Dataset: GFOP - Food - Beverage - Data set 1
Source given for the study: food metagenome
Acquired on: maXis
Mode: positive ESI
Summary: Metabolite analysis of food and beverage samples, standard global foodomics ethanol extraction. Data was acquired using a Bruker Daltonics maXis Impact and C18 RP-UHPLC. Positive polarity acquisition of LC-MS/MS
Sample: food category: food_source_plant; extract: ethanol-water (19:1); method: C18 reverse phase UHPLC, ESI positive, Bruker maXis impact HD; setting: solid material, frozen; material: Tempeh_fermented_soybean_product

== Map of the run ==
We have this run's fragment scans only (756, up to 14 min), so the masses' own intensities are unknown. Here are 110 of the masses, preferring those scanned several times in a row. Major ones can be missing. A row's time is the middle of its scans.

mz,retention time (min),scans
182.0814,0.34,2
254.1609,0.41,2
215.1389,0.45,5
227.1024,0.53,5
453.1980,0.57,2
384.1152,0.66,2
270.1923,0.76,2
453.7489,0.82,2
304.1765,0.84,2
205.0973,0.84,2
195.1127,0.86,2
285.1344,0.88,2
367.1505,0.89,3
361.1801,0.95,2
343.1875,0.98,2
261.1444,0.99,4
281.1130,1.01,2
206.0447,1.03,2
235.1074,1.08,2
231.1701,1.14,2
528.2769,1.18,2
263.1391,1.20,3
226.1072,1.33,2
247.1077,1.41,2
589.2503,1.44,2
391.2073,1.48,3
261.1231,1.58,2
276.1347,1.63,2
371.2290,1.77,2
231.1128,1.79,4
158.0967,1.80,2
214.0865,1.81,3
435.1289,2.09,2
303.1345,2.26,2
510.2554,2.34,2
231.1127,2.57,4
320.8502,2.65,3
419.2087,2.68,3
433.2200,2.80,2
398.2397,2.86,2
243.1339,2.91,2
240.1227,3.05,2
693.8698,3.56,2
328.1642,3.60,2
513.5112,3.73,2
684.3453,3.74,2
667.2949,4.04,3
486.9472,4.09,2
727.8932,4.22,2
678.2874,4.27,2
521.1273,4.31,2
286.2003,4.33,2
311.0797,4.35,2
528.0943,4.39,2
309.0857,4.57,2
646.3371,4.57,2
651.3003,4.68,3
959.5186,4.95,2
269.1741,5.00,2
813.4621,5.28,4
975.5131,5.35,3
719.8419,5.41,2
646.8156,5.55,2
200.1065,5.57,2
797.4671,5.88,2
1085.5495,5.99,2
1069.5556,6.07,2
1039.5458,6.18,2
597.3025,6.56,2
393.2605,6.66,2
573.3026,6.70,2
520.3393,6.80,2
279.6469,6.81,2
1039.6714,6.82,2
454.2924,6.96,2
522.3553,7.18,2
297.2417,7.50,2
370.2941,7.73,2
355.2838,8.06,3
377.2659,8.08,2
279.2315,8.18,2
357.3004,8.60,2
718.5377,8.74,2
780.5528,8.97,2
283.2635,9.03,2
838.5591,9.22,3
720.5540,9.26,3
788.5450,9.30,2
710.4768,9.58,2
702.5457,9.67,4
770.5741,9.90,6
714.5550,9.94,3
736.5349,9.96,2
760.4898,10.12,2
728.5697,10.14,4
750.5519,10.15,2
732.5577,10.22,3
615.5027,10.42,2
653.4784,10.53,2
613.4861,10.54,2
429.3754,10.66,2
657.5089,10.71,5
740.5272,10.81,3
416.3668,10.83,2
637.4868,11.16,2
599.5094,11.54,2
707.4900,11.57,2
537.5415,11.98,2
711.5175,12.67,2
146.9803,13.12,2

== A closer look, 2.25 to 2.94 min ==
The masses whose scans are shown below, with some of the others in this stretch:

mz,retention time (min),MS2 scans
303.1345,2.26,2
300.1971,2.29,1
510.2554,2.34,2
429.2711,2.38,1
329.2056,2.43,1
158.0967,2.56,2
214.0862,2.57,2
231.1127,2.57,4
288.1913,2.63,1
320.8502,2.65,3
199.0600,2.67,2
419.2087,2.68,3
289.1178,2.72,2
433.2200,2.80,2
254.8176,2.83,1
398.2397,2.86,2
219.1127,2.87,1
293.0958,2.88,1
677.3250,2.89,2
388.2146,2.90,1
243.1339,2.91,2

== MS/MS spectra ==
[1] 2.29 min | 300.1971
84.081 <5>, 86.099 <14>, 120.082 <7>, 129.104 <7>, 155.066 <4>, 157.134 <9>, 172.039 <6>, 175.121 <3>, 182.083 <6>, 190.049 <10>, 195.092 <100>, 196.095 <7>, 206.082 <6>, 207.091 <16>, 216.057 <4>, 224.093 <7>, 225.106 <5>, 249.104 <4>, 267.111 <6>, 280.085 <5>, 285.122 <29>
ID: Fragments with one fitting formula: 120.082 C8H10N+, 84.081 C5H10N+.

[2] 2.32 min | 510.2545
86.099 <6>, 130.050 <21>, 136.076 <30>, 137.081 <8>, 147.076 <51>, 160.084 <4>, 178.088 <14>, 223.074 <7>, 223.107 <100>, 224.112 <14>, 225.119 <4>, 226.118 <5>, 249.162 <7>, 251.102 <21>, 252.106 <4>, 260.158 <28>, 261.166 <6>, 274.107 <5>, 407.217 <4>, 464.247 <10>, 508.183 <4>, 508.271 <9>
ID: Ion C23H36N5O8+, likely [M+H]+ of C23H35N5O8; structure open.
Candidates for C23H35N5O8 [M+H]+, with the chance of each: CC(C)CC(NC(=O)C(Cc1ccc(O)cc1)NC(=O)C(N)CO)C(=O)NC(CCC(N)=O)C(=O)O (in silico) (8%); CCC(C)C(NC(=O)C(Cc1ccc(O)cc1)NC(=O)C(N)CO)C(=O)NC(CCC(N)=O)C(=O)O (in silico) (4%); none of these (88%)
Assigned peaks: 274.107 C15H16NO4+; 261.166 C20H21+; 260.158 C20H20+•; 249.162 C14H21N2O2+; 225.119 C6H17N4O5+; 223.107 C11H15N2O3+; 178.088 C10H12NO2+; 147.076 C5H11N2O3+; 136.076 C8H10NO+; 130.050 C5H8NO3+

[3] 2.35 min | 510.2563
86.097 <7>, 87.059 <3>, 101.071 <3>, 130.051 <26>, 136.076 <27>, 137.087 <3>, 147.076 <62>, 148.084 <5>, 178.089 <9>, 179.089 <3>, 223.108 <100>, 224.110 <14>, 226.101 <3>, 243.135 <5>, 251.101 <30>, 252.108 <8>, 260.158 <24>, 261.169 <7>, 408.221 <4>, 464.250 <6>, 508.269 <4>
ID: Ion C23H36N5O8+, likely [M+H]+ of C23H35N5O8; structure open. Likely class: Polypeptides.
Candidates for C23H35N5O8 [M+H]+, with the chance of each: CC(C)CC(NC(=O)C(Cc1ccc(O)cc1)NC(=O)C(N)CO)C(=O)NC(CCC(N)=O)C(=O)O (in silico) (8%); CCC(C)C(NC(=O)C(Cc1ccc(O)cc1)NC(=O)C(N)CO)C(=O)NC(CCC(N)=O)C(=O)O (in silico) (4%); none of these (88%)
Assigned peaks: 464.250 C22H34N5O6+; 260.158 C20H20+•; 252.108 C9H18NO7+; 243.135 C11H19N2O4+; 223.108 C11H15N2O3+; 147.076 C5H11N2O3+; 136.076 C8H10NO+; 130.051 C5H8NO3+; 86.097 C5H12N+

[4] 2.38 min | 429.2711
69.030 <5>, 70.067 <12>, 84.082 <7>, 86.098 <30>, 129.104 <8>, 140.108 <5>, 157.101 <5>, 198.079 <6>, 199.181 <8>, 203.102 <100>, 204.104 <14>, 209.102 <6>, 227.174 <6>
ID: Ion C20H37N4O6+, likely [M+H]+ of C20H36N4O6; structure open.
Assigned peaks: 209.102 C8H17O6+; 203.102 C8H15N2O4+; 199.181 C11H23N2O+; 157.101 C12H13+; 140.108 C8H14NO+; 129.104 C6H13N2O+; 84.082 C5H10N+

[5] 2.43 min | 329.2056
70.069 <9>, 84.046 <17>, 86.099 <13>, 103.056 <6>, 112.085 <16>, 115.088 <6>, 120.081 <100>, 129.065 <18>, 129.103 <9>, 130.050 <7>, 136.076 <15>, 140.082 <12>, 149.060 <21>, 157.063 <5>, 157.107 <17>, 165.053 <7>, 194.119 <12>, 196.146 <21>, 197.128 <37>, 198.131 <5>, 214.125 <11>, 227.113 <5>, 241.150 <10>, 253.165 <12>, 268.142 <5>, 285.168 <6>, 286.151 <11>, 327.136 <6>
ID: Fragments with one fitting formula: 140.082 C6H10N3O+, 130.050 C5H8NO3+, 120.081 C8H10N+, 103.056 C8H7+. Often a marker: 120.081 (phenylalanine immonium); isomers are possible.

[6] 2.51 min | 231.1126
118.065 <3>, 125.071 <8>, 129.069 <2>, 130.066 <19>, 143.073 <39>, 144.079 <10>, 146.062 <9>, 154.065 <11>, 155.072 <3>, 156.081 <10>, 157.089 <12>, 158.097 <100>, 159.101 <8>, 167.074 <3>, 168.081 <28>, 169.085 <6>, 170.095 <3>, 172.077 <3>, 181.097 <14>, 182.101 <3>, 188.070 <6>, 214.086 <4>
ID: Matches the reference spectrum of Tetrahydroharman-3-carboxylic acid. Formula C13H14N2O2, ion [M+H]+, structure CC1NC(C(=O)O)Cc2c1[nH]c1ccccc21.
Assigned peaks: 214.086 C13H12NO2+; 188.070 C11H10NO2+; 168.081 C12H10N+; 158.097 C11H12N+; 157.089 C11H11N+•; 156.081 C11H10N+; 154.065 C11H8N+; 143.073 C10H9N+•; 130.066 C9H8N+ indolylmethyl (quinolinium); 118.065 C8H8N+

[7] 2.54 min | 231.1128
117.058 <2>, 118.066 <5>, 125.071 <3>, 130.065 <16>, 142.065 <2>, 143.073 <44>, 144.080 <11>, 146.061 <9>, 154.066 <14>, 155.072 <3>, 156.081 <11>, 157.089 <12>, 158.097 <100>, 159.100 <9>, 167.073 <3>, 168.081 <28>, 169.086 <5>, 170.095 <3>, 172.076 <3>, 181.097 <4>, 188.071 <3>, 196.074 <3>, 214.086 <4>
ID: [M+H]+, C13H14N2O2, CC1NC(C(=O)O)Cc2c1[nH]c1ccccc21, Tetrahydroharman-3-carboxylic acid [level 2].
Assigned peaks: 214.086 C13H12NO2+; 188.071 C11H10NO2+; 168.081 C12H10N+; 158.097 C11H12N+; 157.089 C11H11N+•; 156.081 C11H10N+; 154.066 C11H8N+; 146.061 C9H8NO+; 143.073 C10H9N+•; 142.065 C10H8N+; 130.065 C9H8N+ indolylmethyl (quinolinium); 118.066 C8H8N+

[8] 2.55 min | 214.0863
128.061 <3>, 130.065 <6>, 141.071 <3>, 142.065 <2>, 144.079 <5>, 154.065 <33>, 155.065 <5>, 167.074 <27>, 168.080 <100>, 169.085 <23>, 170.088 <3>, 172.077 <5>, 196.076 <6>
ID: Appears at about the same time as scan 6, and the two masses fit one molecule, C13H14N2O2, as [M+H]+ there and [M+H-NH3]+ here. So this ion is probably C13H12NO2+.
Assigned peaks: 196.076 C13H10NO+; 172.077 C11H10NO+; 168.080 C12H10N+; 167.074 C12H9N+•; 154.065 C11H8N+; 130.065 C9H8N+

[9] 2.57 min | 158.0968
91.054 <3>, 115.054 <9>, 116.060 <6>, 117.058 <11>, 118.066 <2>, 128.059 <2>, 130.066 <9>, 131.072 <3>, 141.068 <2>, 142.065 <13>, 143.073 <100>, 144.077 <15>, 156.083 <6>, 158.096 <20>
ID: Ion formula C11H12N+; adduct and structure open. May be an in-source fragment.
Assigned peaks: 158.096 C11H12N+ precursor; 143.073 C10H9N+•; 142.065 C10H8N+; 130.066 C9H8N+; 117.058 C8H7N+•; 115.054 C9H7+

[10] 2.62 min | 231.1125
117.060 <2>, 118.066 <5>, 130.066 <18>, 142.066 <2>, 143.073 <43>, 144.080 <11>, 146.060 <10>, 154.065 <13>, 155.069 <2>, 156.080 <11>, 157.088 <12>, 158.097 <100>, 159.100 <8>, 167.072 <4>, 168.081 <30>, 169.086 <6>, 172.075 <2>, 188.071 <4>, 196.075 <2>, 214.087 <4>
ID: Putatively Tetrahydroharman-3-carboxylic acid (C13H14N2O2, [M+H]+): CC1NC(C(=O)O)Cc2c1[nH]c1ccccc21.
Assigned peaks: 214.087 C13H12NO2+; 196.075 C13H10NO+; 188.071 C11H10NO2+; 168.081 C12H10N+; 158.097 C11H12N+; 157.088 C11H11N+•; 156.080 C11H10N+; 154.065 C11H8N+; 146.060 C9H8NO+; 143.073 C10H9N+•; 142.066 C10H8N+; 130.066 C9H8N+ indolylmethyl (quinolinium); 118.066 C8H8N+

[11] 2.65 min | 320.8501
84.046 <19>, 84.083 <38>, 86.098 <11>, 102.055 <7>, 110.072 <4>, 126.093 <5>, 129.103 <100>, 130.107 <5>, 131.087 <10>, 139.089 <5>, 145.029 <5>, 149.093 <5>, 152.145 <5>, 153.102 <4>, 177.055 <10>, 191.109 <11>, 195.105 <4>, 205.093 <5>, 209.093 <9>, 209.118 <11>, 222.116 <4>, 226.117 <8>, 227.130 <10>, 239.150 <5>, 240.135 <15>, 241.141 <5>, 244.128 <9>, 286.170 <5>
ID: Fragments with one fitting formula: 102.055 C4H8NO2+.

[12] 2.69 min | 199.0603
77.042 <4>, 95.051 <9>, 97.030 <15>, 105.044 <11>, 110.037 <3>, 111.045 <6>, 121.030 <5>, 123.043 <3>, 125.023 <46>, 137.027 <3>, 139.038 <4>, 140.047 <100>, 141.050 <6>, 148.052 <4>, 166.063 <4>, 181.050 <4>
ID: Syringic acid, C9H10O5, [M+H]+, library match (level 2). SMILES COc1cc(C(=O)O)cc(OC)c1O A positional isomer or stereoisomer could give the same spectrum.
Assigned peaks: 181.050 C9H9O4+; 140.047 C7H8O3+•; 125.023 C6H5O3+; 123.043 C7H7O2+; 111.045 C6H7O2+

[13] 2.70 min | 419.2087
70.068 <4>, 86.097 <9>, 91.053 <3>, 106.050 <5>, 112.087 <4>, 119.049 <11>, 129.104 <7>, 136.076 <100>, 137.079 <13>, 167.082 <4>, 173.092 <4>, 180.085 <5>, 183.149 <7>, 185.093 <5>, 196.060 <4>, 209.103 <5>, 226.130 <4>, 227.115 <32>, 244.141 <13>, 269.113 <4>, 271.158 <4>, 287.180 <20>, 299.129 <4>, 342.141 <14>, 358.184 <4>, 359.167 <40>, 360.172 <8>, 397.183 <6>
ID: Fragments with one fitting formula: 129.104 C6H13N2O+, 106.050 C3H8NO3+, 86.097 C5H12N+.

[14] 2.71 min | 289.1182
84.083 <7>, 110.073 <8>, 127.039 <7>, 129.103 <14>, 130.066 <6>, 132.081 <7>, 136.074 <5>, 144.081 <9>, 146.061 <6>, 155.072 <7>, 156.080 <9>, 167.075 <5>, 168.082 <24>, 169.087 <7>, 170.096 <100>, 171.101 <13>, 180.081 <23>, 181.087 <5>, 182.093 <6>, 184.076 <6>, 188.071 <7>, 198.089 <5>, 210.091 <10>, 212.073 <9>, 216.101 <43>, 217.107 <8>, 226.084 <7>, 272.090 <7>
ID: Ion C15H17N2O4+, likely [M+H]+ of C15H16N2O4; structure open.
Candidates for C15H16N2O4 [M+H]+, with the chance of each: O=C(O)CCC1NC(C(=O)O)Cc2c1[nH]c1ccccc21 (49%); O=C(O)CCC1(C(=O)O)NCCc2c1[nH]c1ccccc21 (9%); none of these (42%)
Assigned peaks: 216.101 C13H14NO2+; 210.091 C14H12NO+; 188.071 C11H10NO2+; 184.076 C12H10NO+; 180.081 C13H10N+; 170.096 C12H12N+; 168.082 C12H10N+; 146.061 C9H8NO+; 144.081 C10H10N+; 132.081 C9H10N+; 130.066 C9H8N+; 127.039 C6H7O3+

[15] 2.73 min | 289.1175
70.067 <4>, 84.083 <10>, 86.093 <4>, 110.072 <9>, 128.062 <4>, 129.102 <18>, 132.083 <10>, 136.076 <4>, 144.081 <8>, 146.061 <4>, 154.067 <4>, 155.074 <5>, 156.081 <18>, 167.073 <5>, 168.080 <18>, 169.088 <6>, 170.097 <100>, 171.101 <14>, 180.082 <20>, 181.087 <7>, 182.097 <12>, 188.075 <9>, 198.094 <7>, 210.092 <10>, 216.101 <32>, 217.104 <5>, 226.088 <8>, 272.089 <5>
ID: Ion C15H17N2O4+, likely [M+H]+ of C15H16N2O4; structure open.
Candidates for C15H16N2O4 [M+H]+, with the chance of each: O=C(O)CCC1NC(C(=O)O)Cc2c1[nH]c1ccccc21 (49%); O=C(O)CCC1(C(=O)O)NCCc2c1[nH]c1ccccc21 (9%); none of these (42%)
Assigned peaks: 226.088 C14H12NO2+; 216.101 C13H14NO2+; 210.092 C14H12NO+; 182.097 C13H12N+; 180.082 C13H10N+; 170.097 C12H12N+; 156.081 C11H10N+; 146.061 C9H8NO+; 144.081 C10H10N+; 136.076 C8H10NO+

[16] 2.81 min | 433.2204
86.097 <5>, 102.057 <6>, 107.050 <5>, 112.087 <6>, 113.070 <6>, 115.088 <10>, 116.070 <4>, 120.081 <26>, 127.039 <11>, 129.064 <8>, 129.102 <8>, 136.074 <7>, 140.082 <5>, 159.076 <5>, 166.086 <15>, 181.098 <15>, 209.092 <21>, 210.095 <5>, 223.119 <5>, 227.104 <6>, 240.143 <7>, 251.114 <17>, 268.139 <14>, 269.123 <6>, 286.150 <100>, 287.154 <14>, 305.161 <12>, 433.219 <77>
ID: Ion C20H29N6O5+, likely [M+H]+ of C20H28N6O5; structure open.
Candidates, with the chance of each: N=C(N)NCCCC(NC(=O)C1CCC(=O)N1)C(=O)NC(Cc1ccccc1)C(=O)O as [M+H]+ (in silico) (14%); Glu-Arg-Phe, NC(N)=NCCCC(NC(=O)C(N)CCC(=O)O)C(=O)NC(Cc1ccccc1)C(=O)O as [M+H-H2O]+ (4%); none of these (82%)
Assigned peaks: 433.219 C20H29N6O5+ precursor; 305.161 C15H21N4O3+; 286.150 C11H20N5O4+; 251.114 C11H15N4O3+; 223.119 C10H15N4O2+; 209.092 C10H13N2O3+; 181.098 C9H13N2O2+; 166.086 C9H12NO2+; 140.082 C6H10N3O+; 129.102 C6H13N2O+; 127.039 C6H7O3+; 120.081 C8H10N+; 116.070 C5H10NO2+; 112.087 C5H10N3+; 107.050 C7H7O+; 86.097 C5H12N+

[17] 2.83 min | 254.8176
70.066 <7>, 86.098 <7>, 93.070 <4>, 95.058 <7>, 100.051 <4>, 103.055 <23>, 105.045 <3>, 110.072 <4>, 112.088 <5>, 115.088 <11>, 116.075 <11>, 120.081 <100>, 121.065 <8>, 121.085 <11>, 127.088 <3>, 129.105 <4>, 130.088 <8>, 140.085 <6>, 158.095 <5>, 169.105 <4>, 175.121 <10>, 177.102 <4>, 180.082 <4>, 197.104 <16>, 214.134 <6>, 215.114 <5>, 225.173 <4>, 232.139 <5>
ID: No confident match or formula.

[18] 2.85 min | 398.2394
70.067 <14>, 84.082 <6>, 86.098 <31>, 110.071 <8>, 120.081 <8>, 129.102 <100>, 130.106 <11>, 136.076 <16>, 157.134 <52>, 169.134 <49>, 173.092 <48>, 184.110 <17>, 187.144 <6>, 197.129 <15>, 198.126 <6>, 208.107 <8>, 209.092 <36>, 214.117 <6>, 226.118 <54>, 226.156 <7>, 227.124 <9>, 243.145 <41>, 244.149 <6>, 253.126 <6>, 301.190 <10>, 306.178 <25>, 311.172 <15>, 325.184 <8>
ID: Fragments with one fitting formula: 173.092 C7H13N2O3+, 157.134 C8H17N2O+, 120.081 C8H10N+.

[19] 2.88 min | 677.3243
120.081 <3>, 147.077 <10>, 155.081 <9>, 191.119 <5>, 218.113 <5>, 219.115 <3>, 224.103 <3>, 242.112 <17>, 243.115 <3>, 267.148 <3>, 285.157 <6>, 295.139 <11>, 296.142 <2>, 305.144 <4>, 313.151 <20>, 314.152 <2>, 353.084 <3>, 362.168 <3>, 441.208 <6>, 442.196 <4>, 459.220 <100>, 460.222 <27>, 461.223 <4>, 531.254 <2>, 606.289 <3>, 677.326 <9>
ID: Ion C30H45N8O10+, likely [M+H]+ of C30H44N8O10; structure open.
Candidates for C30H44N8O10 [M+H]+, with the chance of each: CC(N)C(=O)NC(Cc1ccccc1)C(=O)N1CCCC1C(=O)NCC(=O)NC(CO)C(=O)NC(C)C(=O)NC(CCC(N)=O)C(=O)O (in silico) (18%); none of these (82%)
Assigned peaks: 677.326 C30H45N8O10+ precursor; 442.196 C18H28N5O8+; 191.119 C11H15N2O+; 155.081 C7H11N2O2+; 147.077 C5H11N2O3+

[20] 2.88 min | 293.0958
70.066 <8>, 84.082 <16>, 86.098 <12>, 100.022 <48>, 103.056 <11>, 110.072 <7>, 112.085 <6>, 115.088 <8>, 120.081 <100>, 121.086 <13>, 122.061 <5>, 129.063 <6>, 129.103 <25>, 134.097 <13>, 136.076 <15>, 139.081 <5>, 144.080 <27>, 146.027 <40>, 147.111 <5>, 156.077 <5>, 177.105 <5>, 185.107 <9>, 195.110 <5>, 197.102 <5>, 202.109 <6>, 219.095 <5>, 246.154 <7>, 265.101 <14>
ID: Neutral losses: CO to 265.101. Fragments with one fitting formula: 156.077 C6H10N3O2+, 134.097 C9H12N+, 120.081 C8H10N+, 115.088 C5H11N2O+, 84.082 C5H10N+, 70.066 C4H8N+. Often a marker: 120.081 (phenylalanine immonium), 84.082 (lysine or pipecolate immonium); isomers are possible. Ranked ion formulas (unconfirmed): C14H17N2O3S+, score 0.38.

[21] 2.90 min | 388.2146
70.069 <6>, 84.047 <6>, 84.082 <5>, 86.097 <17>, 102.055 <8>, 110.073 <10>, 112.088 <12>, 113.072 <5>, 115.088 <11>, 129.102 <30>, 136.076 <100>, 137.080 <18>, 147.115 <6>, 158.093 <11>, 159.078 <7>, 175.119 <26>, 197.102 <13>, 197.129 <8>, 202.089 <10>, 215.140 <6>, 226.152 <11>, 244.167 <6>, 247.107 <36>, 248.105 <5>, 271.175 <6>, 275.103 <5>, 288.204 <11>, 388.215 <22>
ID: Fragments with one fitting formula: 102.055 C4H8NO2+, 86.097 C5H12N+, 84.082 C5H10N+. Often a marker: 86.097 (leucine or isoleucine immonium); isomers are possible.

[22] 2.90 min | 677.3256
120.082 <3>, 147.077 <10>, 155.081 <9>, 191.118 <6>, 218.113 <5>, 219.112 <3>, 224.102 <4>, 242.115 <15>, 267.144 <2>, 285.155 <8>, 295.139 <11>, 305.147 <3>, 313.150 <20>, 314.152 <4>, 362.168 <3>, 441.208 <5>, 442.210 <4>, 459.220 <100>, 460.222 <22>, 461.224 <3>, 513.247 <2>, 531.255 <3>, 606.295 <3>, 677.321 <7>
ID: Ion C30H45N8O10+, likely [M+H]+ of C30H44N8O10; structure open. Likely class: Polypeptides.
Candidates for C30H44N8O10 [M+H]+, with the chance of each: CC(N)C(=O)NC(Cc1ccccc1)C(=O)N1CCCC1C(=O)NCC(=O)NC(CO)C(=O)NC(C)C(=O)NC(CCC(N)=O)C(=O)O (in silico) (18%); none of these (82%)
Assigned peaks: 677.321 C30H45N8O10+ precursor; 191.118 C11H15N2O+; 147.077 C5H11N2O3+

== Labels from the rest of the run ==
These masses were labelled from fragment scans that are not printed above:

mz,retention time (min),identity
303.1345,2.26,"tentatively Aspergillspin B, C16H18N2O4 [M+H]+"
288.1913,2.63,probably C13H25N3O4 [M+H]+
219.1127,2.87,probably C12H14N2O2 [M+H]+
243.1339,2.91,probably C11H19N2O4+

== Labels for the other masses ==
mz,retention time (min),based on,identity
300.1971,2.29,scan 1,unassigned
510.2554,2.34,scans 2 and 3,probably C23H35N5O8 [M+H]+
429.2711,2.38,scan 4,probably C20H36N4O6 [M+H]+
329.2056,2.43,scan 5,unassigned
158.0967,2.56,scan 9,C11H12N+
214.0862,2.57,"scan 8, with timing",probably [M+H-NH3]+ of the molecule that gives 231.1127 (putatively Tetrahydroharman-3-carboxylic acid)
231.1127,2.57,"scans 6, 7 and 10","putatively Tetrahydroharman-3-carboxylic acid, C13H14N2O2 [M+H]+"
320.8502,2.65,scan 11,unassigned
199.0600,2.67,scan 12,"putatively Syringic acid, C9H10O5 [M+H]+"
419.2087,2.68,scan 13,unassigned
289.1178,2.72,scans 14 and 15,probably C15H16N2O4 [M+H]+
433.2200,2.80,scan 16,probably C20H28N6O5 [M+H]+
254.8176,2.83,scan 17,unassigned
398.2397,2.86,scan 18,unassigned
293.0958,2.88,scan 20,unassigned
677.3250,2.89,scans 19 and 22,probably C30H44N8O10 [M+H]+
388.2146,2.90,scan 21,unassigned

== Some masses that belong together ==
- At 2.57 min, 2 masses probably come from one molecule, putatively Tetrahydroharman-3-carboxylic acid (C13H14N2O2): 231.1127 [M+H]+ and 214.0862 [M+H-NH3]+.